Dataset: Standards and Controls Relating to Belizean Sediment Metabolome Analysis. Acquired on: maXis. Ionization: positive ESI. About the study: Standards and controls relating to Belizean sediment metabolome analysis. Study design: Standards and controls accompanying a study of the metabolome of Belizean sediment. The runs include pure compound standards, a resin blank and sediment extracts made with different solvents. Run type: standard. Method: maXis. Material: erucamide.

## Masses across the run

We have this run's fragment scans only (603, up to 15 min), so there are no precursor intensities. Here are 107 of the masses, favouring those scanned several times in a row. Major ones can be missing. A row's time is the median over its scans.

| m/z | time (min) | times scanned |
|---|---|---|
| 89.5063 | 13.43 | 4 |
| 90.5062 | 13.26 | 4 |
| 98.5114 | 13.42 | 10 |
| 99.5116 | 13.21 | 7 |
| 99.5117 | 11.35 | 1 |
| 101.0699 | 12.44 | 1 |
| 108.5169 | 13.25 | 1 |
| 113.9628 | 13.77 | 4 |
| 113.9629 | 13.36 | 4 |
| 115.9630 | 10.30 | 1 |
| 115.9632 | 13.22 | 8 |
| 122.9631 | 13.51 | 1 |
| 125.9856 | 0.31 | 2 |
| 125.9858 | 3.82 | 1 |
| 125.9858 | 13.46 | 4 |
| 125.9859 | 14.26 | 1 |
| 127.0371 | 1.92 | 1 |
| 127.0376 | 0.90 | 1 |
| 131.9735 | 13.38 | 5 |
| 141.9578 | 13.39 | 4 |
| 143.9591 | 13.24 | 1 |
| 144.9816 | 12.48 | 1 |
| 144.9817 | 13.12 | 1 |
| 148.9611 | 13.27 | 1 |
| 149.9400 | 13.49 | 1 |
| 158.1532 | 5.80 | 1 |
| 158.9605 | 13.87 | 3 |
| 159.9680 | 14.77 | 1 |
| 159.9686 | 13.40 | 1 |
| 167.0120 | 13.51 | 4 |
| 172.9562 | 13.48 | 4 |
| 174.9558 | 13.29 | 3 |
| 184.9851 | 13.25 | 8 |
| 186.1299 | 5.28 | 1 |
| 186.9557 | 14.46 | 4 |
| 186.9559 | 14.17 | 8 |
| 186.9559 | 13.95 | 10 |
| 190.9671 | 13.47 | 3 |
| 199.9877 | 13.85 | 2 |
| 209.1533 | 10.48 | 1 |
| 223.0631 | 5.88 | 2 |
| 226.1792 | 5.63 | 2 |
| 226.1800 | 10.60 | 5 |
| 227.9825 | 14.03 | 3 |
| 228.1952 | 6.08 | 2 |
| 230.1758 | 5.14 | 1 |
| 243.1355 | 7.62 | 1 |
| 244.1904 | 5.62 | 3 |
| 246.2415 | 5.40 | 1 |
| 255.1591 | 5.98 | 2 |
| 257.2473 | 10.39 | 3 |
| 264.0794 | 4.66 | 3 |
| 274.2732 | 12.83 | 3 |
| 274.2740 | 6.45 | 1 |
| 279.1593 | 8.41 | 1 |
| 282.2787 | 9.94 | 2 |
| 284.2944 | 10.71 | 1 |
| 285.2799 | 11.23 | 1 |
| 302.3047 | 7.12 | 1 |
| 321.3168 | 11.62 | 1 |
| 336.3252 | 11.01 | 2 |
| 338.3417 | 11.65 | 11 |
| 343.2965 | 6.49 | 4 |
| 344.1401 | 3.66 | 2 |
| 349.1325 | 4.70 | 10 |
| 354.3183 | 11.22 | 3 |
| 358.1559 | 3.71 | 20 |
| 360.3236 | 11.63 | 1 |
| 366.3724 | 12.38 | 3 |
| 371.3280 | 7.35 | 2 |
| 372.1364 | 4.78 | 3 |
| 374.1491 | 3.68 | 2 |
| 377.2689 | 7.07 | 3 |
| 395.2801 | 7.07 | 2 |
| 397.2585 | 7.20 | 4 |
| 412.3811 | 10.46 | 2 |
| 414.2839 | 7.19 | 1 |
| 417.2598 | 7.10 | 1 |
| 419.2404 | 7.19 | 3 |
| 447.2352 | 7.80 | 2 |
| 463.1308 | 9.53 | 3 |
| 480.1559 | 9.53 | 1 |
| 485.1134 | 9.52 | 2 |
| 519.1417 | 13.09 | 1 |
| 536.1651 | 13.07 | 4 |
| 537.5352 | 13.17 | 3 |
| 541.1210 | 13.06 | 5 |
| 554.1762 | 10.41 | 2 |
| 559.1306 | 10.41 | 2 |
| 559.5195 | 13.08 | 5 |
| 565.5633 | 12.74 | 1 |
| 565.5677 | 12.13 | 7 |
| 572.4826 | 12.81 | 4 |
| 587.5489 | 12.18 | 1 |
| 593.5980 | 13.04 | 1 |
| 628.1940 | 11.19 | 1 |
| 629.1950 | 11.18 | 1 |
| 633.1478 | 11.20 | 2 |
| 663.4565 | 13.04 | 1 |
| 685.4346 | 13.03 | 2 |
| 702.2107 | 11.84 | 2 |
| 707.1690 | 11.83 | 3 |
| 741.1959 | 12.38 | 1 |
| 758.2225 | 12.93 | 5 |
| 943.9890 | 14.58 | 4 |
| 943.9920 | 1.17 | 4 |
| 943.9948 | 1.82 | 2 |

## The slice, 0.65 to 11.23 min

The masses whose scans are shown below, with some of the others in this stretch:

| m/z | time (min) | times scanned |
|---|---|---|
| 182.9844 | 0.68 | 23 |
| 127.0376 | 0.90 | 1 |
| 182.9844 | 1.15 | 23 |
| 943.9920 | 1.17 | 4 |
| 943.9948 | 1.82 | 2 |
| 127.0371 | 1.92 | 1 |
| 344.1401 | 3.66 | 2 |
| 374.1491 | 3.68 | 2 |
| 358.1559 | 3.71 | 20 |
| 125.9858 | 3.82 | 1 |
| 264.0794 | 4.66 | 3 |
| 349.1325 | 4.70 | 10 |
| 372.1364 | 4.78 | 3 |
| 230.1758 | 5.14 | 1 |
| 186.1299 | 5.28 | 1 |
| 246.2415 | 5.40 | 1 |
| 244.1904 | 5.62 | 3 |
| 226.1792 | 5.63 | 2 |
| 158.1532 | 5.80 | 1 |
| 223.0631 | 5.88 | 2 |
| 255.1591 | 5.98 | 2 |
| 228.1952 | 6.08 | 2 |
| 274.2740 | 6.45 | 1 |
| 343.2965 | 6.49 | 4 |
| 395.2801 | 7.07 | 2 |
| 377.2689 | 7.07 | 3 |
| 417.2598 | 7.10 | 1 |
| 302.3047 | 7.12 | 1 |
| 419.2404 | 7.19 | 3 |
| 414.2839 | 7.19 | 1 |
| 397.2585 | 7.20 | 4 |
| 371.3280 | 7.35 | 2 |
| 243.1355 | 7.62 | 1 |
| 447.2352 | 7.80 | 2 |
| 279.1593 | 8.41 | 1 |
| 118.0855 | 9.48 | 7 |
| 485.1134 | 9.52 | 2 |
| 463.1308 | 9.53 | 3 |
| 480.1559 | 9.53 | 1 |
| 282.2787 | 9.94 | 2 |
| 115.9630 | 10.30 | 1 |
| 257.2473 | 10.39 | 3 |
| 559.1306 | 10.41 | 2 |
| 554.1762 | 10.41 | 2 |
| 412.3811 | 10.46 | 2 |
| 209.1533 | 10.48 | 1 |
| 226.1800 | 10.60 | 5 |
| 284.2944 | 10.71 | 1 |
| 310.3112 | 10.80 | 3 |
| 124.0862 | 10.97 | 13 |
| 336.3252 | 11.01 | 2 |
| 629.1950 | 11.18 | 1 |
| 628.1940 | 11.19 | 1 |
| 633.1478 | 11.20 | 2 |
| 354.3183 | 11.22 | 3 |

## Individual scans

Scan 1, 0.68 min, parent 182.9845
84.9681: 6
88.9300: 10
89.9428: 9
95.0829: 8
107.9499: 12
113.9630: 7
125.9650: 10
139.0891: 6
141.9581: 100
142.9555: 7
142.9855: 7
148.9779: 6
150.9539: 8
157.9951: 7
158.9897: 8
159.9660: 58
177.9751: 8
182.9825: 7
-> Reads as inorganic or metal-containing ion.

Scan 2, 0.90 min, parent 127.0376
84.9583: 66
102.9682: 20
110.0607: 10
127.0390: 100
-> Reads as inorganic or metal-containing ion. This scan alone may not settle the call.

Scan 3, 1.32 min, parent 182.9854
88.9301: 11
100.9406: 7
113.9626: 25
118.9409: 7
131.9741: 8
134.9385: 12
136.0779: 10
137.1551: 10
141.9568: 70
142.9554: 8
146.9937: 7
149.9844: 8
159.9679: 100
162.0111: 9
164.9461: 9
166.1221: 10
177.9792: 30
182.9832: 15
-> Reads as inorganic or metal-containing ion.

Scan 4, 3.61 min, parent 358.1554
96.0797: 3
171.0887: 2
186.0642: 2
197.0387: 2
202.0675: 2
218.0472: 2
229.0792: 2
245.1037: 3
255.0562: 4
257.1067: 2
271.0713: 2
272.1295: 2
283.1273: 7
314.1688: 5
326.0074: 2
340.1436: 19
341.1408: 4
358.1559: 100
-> Mass differences fit H2O to 340.1436.

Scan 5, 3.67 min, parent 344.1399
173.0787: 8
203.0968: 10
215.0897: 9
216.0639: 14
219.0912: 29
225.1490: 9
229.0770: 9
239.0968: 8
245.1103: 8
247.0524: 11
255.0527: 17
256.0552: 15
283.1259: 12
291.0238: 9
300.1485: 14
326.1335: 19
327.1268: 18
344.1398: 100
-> Tentatively O=C(O)c1cn(C2CC2)c2cc(N3CC4CC3CN4)c(F)cc2c1=O (C18H18FN3O3, [M+H]+).

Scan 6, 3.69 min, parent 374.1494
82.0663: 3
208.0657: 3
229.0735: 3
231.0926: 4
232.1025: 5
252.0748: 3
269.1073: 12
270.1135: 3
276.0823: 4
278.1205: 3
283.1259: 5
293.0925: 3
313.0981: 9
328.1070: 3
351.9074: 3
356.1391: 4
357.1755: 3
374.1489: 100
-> Mass differences fit C2H6O to 328.1070.

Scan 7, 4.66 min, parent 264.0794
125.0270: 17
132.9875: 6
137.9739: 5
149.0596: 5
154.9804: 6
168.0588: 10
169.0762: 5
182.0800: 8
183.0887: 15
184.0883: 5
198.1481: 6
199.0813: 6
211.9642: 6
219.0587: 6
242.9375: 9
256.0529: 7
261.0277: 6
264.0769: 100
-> Ion formula probably C12H14N3O2S+. This scan alone may not settle the call.

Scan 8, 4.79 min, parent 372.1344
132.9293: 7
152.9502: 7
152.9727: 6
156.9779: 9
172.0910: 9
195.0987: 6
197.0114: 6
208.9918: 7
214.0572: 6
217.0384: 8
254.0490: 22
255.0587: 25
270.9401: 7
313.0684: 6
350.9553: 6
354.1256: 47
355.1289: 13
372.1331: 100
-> Ion formula probably C19H19FN3O4+. This scan alone may not settle the call.

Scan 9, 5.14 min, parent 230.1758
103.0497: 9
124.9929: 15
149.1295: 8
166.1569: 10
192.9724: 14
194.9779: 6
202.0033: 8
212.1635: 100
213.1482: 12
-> Ion formula C12H24NO3+; adduct and structure open. This scan alone may not settle the call.
Peak formulas, by exact mass:
m/z 166.1569 C11H20N+ loss of CH2O2 + H2O
m/z 212.1635 C12H22NO2+ loss of H2O

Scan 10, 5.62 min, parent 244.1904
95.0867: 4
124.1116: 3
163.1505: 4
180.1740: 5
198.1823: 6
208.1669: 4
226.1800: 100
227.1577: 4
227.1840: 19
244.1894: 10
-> Ion formula C13H26NO3+; adduct and structure open. This scan alone may not settle the call.

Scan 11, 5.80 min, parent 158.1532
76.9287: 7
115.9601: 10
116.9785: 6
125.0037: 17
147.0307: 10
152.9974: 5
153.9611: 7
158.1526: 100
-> Ion formula probably C9H20NO+. This scan alone may not settle the call.

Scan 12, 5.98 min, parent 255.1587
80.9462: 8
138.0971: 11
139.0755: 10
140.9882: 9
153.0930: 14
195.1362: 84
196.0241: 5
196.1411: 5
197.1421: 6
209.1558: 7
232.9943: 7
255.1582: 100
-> C14H23O4+; most likely C14H22O4 as [M+H]+. No structure assigned. This scan alone may not settle the call.
Peak formulas, by exact mass:
m/z 195.1362 C12H19O2+ loss of C2H4O2
m/z 255.1582 C14H23O4+ (precursor)

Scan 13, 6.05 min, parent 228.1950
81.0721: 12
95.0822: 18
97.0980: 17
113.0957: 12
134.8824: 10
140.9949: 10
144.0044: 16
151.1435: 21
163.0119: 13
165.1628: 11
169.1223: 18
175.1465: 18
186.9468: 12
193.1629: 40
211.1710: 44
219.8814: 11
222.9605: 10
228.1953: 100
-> Ion formula C13H26NO2+; adduct and structure open.

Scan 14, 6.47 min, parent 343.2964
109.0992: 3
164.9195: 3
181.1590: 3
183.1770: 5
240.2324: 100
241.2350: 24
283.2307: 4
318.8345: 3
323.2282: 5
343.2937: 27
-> Ion formula C19H39N2O3+; adduct and structure open. This scan alone may not settle the call.

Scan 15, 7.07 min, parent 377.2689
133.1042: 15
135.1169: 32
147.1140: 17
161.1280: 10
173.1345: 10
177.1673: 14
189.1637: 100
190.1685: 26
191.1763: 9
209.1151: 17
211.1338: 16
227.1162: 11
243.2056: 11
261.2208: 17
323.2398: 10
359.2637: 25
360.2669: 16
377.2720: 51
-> Unassigned.

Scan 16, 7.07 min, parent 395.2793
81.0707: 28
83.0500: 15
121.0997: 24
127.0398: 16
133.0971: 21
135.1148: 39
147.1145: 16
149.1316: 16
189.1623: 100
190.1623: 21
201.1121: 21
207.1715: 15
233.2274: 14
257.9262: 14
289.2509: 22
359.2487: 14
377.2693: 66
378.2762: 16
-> No confident match or formula.

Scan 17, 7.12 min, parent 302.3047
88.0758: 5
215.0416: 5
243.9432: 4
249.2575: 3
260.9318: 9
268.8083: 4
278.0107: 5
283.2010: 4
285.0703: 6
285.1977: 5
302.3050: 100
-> Ion formula probably C18H40NO2+.

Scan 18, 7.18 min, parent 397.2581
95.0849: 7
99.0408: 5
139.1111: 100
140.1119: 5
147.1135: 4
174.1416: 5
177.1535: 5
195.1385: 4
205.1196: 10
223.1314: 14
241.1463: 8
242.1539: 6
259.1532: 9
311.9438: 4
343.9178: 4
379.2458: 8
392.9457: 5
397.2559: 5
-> Ion formula probably C22H37O6+.
Peak formulas, by exact mass:
m/z 95.0849 C7H11+
m/z 139.1111 C9H15O+
m/z 223.1314 C13H19O3+
m/z 259.1532 C13H23O5+
m/z 379.2458 C22H35O5+ loss of H2O
m/z 397.2559 C22H37O6+ (precursor)

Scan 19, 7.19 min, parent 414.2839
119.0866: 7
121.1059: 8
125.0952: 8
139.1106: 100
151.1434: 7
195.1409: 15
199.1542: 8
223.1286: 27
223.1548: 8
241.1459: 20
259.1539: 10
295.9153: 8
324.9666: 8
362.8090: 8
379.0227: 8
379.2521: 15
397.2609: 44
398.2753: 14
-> Ion formula probably C22H40NO6+.

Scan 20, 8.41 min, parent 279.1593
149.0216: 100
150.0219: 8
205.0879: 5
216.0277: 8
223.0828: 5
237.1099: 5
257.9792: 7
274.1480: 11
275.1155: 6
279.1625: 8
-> [M+H]+ of C16H22O4; a weak lead is Dibutyl phthalate, CCCCOC(=O)c1ccccc1C(=O)OCCCC or something close to it. Class: Benzene and substituted derivatives.
Peak formulas, by exact mass:
m/z 149.0216 C8H5O3+
m/z 237.1099 C13H17O4+ loss of C3H6

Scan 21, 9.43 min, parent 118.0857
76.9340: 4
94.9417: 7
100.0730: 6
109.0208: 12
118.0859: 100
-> Ion formula C5H12NO2+; adduct and structure open.

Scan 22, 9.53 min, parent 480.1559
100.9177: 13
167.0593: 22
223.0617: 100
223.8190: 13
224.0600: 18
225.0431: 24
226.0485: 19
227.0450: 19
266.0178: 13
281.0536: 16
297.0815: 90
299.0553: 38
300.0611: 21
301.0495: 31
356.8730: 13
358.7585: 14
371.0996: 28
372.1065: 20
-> Reads as siloxane background ion.

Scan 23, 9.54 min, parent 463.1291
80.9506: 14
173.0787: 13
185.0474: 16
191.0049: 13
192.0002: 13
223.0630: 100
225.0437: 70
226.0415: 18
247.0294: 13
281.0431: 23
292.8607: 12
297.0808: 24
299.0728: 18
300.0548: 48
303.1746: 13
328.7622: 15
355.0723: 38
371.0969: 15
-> Reads as siloxane background ion.

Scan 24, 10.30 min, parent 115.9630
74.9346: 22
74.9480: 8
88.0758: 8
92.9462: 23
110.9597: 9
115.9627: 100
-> Reads as inorganic or metal-containing ion.

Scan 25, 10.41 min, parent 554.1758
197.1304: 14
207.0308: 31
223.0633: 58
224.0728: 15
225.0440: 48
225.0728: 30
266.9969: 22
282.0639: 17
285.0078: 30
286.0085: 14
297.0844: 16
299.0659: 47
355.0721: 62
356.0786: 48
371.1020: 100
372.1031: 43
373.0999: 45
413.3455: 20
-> Reads as siloxane background ion. This scan alone may not settle the call.

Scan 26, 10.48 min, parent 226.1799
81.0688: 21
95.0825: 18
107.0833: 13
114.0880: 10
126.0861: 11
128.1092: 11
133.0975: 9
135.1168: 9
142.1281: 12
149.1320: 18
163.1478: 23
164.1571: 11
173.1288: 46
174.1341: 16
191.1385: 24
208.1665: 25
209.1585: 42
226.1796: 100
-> Ion formula C13H24NO2+; adduct and structure open. Much of the strong signal is not assigned to this ion.

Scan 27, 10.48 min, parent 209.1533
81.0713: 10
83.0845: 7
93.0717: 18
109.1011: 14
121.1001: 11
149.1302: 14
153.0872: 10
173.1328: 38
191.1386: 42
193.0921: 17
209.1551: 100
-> Not annotated.

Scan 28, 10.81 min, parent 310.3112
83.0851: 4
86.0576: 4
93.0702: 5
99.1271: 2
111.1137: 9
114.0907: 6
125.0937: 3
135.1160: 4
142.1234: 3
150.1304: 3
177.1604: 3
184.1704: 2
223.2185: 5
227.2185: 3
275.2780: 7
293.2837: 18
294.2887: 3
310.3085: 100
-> Ion formula C20H40NO+; adduct and structure open. This scan alone may not settle the call.

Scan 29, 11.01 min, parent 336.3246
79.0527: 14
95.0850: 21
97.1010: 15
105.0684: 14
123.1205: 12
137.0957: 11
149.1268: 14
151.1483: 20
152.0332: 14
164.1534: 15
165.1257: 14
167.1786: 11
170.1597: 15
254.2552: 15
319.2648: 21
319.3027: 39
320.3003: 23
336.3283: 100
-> Unassigned.

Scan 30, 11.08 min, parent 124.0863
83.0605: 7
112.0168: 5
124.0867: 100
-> Ion formula probably C6H10N3+. This scan alone may not settle the call.
Peak formulas, by exact mass:
m/z 83.0605 C4H7N2+ loss of C2H3N
m/z 124.0867 C6H10N3+ (precursor)

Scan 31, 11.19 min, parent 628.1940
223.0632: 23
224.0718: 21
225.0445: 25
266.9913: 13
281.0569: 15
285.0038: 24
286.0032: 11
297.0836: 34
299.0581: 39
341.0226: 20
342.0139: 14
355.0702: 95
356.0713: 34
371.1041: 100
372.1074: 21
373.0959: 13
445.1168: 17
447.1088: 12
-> Reads as siloxane background ion. This scan alone may not settle the call.

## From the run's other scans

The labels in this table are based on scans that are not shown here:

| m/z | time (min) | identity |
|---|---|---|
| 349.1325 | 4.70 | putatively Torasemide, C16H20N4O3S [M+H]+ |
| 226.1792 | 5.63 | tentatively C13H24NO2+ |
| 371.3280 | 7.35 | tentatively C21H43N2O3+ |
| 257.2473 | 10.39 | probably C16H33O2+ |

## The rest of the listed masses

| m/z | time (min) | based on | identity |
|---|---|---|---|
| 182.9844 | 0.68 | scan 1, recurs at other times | probably an inorganic or metal-containing ion (perhaps background, or a peak's tail) |
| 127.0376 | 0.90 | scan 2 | probably an inorganic or metal-containing ion |
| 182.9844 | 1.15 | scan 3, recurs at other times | probably an inorganic or metal-containing ion (perhaps background, or a peak's tail) |
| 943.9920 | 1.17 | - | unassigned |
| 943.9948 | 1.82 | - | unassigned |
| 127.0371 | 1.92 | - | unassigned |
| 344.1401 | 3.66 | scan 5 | tentatively O=C(O)c1cn(C2CC2)c2cc(N3CC4CC3CN4)c(F)cc2c1=O, C18H18FN3O3 [M+H]+ |
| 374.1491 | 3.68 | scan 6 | unassigned |
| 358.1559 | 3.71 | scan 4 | unassigned |
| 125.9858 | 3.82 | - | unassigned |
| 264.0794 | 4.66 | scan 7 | tentatively C12H14N3O2S+ |
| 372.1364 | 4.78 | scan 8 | tentatively C19H19FN3O4+ |
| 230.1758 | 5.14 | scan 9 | probably C12H24NO3+ |
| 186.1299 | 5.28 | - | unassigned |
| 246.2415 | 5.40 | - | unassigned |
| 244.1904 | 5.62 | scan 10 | probably C13H26NO3+ |
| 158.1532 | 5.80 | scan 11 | tentatively C9H20NO+ |
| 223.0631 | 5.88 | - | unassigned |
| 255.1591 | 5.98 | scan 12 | probably C14H22O4 [M+H]+ |
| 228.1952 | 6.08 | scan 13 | probably C13H26NO2+ |
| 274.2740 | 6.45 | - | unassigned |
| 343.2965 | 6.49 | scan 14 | probably C19H39N2O3+ |
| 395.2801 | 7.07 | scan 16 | unassigned |
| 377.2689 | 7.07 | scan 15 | unassigned |
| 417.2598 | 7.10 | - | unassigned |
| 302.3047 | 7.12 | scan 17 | tentatively C18H40NO2+ |
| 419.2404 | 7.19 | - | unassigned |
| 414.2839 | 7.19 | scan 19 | tentatively C22H40NO6+ |
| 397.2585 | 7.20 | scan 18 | tentatively C22H37O6+ |
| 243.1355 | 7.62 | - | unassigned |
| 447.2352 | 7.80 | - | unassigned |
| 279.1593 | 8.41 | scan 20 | tentatively Dibutyl phthalate or an isomer, C16H22O4 [M+H]+, usually a lab contaminant |
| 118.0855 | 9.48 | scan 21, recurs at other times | probably C5H12NO2+ (perhaps background, or a peak's tail) |
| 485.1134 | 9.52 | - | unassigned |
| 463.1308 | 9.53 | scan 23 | probably a siloxane background ion |
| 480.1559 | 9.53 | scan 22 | probably a siloxane background ion |
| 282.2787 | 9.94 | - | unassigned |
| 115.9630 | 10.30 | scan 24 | probably an inorganic or metal-containing ion |
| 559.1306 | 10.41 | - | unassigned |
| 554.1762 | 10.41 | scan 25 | probably a siloxane background ion |
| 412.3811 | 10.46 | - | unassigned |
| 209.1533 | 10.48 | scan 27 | unassigned |
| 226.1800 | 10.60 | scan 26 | probably C13H24NO2+ (the spectrum may be mixed) |
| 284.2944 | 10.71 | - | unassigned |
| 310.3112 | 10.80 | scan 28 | probably C20H40NO+ |
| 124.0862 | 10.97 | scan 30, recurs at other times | tentatively C6H10N3+ (perhaps background, or a peak's tail) |
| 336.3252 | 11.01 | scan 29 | unassigned |
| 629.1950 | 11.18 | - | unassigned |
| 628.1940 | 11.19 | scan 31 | probably a siloxane background ion |
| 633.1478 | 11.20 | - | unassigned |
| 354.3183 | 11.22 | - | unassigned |